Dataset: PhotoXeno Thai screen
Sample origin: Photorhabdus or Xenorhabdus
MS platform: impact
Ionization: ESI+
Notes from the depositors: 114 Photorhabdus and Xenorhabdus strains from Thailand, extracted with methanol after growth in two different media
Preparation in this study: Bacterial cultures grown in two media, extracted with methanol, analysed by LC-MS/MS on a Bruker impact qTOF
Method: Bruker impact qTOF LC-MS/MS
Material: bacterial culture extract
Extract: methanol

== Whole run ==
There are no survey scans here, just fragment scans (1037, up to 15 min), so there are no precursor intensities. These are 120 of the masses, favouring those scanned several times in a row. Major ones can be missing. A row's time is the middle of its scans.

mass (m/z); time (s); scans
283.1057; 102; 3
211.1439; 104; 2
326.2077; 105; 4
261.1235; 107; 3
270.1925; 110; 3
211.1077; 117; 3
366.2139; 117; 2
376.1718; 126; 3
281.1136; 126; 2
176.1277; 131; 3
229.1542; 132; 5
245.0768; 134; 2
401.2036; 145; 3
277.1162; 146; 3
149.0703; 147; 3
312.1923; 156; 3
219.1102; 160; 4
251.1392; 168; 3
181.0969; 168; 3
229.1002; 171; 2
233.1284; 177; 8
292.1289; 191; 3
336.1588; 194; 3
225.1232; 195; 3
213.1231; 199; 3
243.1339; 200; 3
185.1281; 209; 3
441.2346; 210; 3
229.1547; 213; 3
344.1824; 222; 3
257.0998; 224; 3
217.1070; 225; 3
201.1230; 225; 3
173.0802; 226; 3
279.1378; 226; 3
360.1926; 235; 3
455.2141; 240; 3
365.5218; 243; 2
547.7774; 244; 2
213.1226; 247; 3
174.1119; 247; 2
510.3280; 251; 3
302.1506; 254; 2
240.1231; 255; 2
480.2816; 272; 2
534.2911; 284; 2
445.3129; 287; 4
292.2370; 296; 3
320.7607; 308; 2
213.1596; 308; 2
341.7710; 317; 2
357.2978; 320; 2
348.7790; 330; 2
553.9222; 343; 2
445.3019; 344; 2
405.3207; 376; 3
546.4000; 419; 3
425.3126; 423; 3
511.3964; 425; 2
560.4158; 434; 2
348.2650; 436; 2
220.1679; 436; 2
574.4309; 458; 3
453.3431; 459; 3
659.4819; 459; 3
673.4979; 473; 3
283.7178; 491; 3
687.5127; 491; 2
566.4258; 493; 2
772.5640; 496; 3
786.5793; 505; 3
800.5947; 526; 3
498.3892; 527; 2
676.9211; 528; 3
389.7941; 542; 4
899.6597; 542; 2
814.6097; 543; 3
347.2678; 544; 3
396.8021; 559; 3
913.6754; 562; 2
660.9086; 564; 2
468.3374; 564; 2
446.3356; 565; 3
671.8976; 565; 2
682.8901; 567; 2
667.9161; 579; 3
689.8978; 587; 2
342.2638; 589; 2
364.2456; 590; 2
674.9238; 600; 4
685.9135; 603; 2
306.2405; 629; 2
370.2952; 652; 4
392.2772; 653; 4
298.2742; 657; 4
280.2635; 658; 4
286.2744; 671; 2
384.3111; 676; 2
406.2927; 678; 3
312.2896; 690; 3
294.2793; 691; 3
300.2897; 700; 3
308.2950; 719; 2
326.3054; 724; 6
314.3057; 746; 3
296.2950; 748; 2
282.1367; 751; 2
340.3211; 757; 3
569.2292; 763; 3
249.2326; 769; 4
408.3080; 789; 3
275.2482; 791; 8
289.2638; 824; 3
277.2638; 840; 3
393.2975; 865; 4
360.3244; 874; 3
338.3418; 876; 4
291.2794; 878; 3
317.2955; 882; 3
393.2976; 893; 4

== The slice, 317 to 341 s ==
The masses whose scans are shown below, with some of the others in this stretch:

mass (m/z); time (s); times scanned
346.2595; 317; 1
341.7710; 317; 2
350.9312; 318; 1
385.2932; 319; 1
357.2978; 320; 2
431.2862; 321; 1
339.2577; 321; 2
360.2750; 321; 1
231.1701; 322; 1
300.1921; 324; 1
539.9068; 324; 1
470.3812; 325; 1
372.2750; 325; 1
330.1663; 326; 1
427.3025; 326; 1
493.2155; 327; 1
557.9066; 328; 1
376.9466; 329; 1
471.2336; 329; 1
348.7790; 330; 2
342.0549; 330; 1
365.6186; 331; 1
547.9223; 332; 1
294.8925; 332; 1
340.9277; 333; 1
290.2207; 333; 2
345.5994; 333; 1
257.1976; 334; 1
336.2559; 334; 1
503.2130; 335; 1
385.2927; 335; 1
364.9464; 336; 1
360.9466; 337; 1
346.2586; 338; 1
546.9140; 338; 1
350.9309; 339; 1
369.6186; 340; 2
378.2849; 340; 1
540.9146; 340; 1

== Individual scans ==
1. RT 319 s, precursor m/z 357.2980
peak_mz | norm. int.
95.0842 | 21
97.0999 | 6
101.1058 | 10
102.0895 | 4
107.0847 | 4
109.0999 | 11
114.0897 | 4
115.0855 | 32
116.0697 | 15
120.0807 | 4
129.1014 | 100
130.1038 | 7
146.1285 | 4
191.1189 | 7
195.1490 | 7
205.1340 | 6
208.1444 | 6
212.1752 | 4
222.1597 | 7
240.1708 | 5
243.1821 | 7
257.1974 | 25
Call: By mass alone: 116.0697 C5H10NO2+, 115.0855 C5H11N2O+, 101.1058 C5H13N2+, 97.0999 C7H13+.

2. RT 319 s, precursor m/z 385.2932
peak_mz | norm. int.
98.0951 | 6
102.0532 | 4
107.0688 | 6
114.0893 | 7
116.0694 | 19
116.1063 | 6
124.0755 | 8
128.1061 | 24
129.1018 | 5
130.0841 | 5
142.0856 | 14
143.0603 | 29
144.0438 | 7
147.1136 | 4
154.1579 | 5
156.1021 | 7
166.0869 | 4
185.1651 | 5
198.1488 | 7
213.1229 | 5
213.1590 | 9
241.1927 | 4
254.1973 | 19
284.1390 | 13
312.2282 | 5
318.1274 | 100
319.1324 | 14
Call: By mass alone: 116.0694 C5H10NO2+, 107.0688 C4H11O3+, 98.0951 C6H12N+.

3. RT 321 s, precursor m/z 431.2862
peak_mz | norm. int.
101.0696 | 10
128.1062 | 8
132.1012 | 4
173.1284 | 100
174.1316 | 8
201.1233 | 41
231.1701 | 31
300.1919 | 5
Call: Likely formula C20H38N4O6 ([M+H]+, ion C20H39N4O6+).
Peak assignments:
  m/z 231.1701 C11H23N2O3+
  m/z 201.1233 C9H17N2O3+
  m/z 173.1284 C8H17N2O2+
  m/z 132.1012 C6H14NO2+
  m/z 128.1062 C7H14NO+
  m/z 101.0696 C4H9N2O+
Chance of each structure for C20H38N4O6 [M+H]+:
  CC(C)CC(NC(=O)C(NC(=O)C(NC(=O)C(N)C(C)O)C(C)C)C(C)C)C(=O)O (in silico) 8%
  CCC(C)C(NC(=O)C(NC(=O)C(NC(=O)C(N)C(C)O)C(C)C)C(C)C)C(=O)O (in silico) 6%
  none of these 86%

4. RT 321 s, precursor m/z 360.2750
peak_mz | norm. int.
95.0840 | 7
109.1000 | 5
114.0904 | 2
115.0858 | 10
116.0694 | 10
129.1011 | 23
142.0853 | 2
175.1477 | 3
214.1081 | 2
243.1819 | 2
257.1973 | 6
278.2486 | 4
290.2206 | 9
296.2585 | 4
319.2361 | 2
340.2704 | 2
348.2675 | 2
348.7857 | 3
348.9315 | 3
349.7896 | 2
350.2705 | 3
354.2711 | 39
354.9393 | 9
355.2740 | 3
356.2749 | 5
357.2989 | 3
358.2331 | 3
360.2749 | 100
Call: By mass alone: 116.0694 C5H10NO2+, 115.0858 C5H11N2O+.

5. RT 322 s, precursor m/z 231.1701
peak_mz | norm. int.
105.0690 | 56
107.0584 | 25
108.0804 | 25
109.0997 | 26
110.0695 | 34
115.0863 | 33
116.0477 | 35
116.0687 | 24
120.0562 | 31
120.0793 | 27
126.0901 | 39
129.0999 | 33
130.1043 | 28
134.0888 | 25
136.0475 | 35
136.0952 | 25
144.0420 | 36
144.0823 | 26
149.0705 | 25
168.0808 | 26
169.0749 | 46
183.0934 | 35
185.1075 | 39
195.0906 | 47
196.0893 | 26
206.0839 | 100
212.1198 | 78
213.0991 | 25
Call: By mass alone: 136.0952 C5H14NO3+, 116.0687 C5H10NO2+, 115.0863 C5H11N2O+.

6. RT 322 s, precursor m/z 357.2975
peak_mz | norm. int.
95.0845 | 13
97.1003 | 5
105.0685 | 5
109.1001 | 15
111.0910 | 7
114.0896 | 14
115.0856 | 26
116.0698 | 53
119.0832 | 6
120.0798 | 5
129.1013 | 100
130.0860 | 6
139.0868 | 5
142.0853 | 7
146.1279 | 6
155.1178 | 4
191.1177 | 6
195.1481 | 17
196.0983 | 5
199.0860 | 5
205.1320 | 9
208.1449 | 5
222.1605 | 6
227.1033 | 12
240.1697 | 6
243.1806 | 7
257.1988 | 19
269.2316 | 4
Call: By mass alone: 146.1279 C6H16N3O+, 116.0698 C5H10NO2+, 115.0856 C5H11N2O+.

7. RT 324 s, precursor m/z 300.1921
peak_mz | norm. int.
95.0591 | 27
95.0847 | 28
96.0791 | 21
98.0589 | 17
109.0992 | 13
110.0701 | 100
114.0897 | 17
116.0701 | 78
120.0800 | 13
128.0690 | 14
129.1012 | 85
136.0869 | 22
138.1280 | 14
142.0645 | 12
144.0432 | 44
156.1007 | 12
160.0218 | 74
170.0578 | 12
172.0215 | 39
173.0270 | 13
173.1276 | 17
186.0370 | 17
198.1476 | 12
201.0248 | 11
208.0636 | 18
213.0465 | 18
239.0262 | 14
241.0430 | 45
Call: By mass alone: 138.1280 C9H16N+, 116.0701 C5H10NO2+.

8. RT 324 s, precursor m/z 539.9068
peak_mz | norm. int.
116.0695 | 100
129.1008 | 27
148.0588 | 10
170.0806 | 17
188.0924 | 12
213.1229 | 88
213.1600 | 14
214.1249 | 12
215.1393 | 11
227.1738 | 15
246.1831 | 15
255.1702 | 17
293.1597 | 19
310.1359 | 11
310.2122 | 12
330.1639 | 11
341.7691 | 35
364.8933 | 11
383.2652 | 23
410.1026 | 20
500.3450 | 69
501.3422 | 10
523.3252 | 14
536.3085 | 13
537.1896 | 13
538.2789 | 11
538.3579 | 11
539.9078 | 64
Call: By mass alone: 116.0695 C5H10NO2+.

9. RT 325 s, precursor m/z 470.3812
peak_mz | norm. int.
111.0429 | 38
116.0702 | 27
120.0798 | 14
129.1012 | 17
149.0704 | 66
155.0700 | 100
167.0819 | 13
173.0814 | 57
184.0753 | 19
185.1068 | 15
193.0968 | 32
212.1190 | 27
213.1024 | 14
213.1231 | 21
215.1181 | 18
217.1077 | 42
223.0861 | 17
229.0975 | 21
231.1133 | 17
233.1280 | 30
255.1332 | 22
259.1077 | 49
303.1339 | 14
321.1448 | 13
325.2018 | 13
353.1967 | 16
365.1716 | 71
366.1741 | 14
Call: By mass alone: 116.0702 C5H10NO2+.

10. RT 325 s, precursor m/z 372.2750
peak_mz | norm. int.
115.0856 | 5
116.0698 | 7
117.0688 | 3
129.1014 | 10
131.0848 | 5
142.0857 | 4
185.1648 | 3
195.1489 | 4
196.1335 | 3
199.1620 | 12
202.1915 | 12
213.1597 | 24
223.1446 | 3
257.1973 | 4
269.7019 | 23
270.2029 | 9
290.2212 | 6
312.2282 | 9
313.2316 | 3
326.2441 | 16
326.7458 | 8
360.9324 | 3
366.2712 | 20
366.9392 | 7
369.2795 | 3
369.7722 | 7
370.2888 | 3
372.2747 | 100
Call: By mass alone: 116.0698 C5H10NO2+, 115.0856 C5H11N2O+.

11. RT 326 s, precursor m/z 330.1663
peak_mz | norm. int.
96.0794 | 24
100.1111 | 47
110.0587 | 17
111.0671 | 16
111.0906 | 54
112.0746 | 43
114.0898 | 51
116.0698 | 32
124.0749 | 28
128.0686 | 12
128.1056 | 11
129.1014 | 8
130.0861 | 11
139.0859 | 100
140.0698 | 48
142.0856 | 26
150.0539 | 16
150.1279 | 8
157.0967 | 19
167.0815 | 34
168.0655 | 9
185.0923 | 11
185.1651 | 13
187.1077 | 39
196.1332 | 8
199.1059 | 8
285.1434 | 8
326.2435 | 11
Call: By mass alone: 150.1279 C10H16N+, 116.0698 C5H10NO2+, 100.1111 C6H14N+.

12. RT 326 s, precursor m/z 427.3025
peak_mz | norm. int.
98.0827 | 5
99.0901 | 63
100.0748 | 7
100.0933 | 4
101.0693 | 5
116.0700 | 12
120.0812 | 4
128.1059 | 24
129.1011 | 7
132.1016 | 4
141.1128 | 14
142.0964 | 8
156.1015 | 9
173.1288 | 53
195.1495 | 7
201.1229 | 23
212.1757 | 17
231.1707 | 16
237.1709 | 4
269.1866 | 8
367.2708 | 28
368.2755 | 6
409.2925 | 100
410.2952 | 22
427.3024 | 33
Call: Likely leupeptin, CC(=O)NC(CC(C)C)C(=O)NC(CC(C)C)C(=O)NC(C=O)CCCNC(=N)N or a close isomer (C20H38N6O4, [M+H]+).
Peak assignments:
  m/z 427.3024 precursor
  m/z 409.2925 C20H37N6O3+
  m/z 367.2708 C19H35N4O3+
  m/z 237.1709 C12H21N4O+
  m/z 212.1757 C11H22N3O+
  m/z 201.1229 C9H17N2O3+
  m/z 195.1495 C11H19N2O+
  m/z 173.1288 C8H17N2O2+
  m/z 156.1015 C8H14NO2+
  m/z 142.0964 C6H12N3O+
  m/z 141.1128 C6H13N4+
  m/z 132.1016 C6H14NO2+
  m/z 128.1059 C7H14NO+
  m/z 120.0812 C8H10N+
  m/z 116.0700 C5H10NO2+
  m/z 101.0693 C4H9N2O+
  m/z 100.0748 C5H10NO+
  m/z 99.0901 C5H11N2+
Chance of each structure for C20H38N6O4 [M+H]+:
  leupeptin, CC(=O)NC(CC(C)C)C(=O)NC(CC(C)C)C(=O)NC(C=O)CCCNC(=N)N 23%
  Acetyl-leucyl-isoleucyl-argininal, CCC(C)C(NC(=O)C(CC(C)C)NC(C)=O)C(=O)NC(C=O)CCCNC(=N)N 3%
  none of these 74%

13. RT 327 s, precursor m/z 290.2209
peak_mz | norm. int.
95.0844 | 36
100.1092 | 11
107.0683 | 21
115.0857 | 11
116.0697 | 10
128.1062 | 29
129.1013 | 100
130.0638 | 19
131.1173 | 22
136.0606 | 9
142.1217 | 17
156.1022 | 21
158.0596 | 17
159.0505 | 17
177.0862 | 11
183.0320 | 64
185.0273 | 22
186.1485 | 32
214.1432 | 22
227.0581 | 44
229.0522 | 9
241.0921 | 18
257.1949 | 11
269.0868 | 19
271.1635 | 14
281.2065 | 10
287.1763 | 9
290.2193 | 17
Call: By mass alone: 115.0857 C5H11N2O+.

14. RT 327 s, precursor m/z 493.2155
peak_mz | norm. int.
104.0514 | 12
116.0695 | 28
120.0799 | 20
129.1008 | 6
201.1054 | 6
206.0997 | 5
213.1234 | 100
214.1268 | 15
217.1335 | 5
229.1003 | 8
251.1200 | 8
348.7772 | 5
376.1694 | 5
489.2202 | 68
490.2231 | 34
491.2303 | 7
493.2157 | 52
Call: Tentative composition C22H34N2NaO9+. Another ion of the same compound would help confirm this.
Peak assignments:
  m/z 493.2157 precursor
  m/z 251.1200 C9H19N2O6+
  m/z 217.1335 C13H17N2O+
  m/z 206.0997 C8H16NO5+
  m/z 120.0799 C8H10N+
  m/z 116.0695 C5H10NO2+

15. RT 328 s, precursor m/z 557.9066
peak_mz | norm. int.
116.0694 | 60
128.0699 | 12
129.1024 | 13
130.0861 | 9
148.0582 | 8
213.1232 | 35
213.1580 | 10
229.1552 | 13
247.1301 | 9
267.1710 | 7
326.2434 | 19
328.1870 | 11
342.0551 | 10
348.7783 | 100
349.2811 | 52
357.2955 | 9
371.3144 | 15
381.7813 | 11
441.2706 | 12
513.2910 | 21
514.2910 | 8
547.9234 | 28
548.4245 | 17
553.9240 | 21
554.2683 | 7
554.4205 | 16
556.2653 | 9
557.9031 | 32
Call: By mass alone: 116.0694 C5H10NO2+.

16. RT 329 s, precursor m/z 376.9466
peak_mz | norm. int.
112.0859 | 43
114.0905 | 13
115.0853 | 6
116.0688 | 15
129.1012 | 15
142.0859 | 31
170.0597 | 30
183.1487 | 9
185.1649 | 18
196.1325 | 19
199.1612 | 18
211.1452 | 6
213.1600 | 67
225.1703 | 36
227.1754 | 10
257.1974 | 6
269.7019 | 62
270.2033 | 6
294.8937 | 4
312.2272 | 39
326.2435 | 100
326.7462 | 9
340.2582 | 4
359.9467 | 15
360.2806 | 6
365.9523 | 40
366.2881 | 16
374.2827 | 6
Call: By mass alone: 116.0688 C5H10NO2+, 115.0853 C5H11N2O+.

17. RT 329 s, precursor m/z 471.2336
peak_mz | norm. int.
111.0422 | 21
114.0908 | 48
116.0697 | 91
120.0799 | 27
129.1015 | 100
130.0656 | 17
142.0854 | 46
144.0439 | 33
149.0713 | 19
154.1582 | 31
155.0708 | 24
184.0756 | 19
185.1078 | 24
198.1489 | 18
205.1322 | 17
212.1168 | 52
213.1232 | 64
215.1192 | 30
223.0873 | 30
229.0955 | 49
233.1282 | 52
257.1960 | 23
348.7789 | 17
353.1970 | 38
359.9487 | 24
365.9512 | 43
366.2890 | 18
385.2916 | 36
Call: Tentative composition C22H35N2O9+. A better scan would help confirm this.
Peak assignments:
  m/z 353.1970 C19H29O6+
  m/z 233.1282 C13H17N2O2+
  m/z 229.0955 C13H13N2O2+
  m/z 223.0873 C14H11N2O+
  m/z 213.1232 C10H17N2O3+
  m/z 205.1322 C12H17N2O+
  m/z 198.1489 C11H20NO2+
  m/z 185.1078 C12H13N2+
  m/z 184.0756 C12H10NO+
  m/z 155.0708 C8H11O3+
  m/z 154.1582 C10H20N+
  m/z 149.0713 C8H9N2O+
  m/z 144.0439 C9H6NO+
  m/z 142.0854 C7H12NO2+
  m/z 130.0656 C9H8N+
  m/z 120.0799 C8H10N+
  m/z 116.0697 C5H10NO2+
  m/z 114.0908 C6H12NO+
  m/z 111.0422 C6H7O2+

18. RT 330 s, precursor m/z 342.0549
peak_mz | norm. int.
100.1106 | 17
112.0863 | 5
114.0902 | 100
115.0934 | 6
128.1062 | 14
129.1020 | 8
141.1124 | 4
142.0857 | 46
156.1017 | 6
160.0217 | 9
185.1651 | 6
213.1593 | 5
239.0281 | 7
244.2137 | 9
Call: Tentative composition C16H12N3O4S+. A better scan would help confirm this.

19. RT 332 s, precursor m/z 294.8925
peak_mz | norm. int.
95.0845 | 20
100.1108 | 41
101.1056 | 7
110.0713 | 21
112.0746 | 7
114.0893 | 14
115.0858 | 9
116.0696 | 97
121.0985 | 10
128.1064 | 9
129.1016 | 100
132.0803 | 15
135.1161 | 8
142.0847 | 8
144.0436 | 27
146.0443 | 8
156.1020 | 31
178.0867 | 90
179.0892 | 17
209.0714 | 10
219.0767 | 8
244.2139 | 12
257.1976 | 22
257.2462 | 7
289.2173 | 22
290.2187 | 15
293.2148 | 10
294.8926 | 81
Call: Unassigned.

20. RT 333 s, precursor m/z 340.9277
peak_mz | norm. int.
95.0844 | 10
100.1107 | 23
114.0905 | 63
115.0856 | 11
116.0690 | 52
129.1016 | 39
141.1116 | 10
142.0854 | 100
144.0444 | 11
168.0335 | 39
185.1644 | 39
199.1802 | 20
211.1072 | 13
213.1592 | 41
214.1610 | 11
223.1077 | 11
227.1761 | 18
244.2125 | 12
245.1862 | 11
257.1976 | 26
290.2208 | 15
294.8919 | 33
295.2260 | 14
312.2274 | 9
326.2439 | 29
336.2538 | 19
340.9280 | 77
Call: By mass alone: 116.0690 C5H10NO2+, 115.0856 C5H11N2O+, 100.1107 C6H14N+.

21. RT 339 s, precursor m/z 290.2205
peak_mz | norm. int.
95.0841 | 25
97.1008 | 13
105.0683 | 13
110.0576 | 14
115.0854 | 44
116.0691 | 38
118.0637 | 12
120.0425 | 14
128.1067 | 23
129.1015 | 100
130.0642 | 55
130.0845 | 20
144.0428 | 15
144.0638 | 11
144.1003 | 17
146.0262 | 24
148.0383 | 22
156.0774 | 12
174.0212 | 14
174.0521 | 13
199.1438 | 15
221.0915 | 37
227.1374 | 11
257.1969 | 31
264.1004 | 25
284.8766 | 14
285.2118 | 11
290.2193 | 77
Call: By mass alone: 115.0854 C5H11N2O+, 97.1008 C7H13+. Tentative formulas, best first: C17H28N3O+, score 0.20.

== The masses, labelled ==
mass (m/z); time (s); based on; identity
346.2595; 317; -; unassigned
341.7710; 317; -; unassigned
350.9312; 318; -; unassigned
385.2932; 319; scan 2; unassigned
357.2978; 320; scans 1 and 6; unassigned
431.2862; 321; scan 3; probably C20H38N4O6 [M+H]+
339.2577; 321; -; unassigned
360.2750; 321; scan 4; unassigned
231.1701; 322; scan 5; unassigned
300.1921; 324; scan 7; unassigned
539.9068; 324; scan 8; unassigned
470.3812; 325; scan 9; unassigned
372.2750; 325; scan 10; unassigned
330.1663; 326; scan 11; unassigned
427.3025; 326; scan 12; likely leupeptin or an isomer, C20H38N6O4 [M+H]+
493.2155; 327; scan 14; tentatively C22H34N2NaO9+
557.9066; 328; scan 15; unassigned
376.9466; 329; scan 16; unassigned
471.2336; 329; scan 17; tentatively C22H35N2O9+
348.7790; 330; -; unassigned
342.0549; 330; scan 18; tentatively C16H12N3O4S+
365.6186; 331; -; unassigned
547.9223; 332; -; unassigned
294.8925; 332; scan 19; unassigned
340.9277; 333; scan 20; unassigned
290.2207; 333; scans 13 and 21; unassigned
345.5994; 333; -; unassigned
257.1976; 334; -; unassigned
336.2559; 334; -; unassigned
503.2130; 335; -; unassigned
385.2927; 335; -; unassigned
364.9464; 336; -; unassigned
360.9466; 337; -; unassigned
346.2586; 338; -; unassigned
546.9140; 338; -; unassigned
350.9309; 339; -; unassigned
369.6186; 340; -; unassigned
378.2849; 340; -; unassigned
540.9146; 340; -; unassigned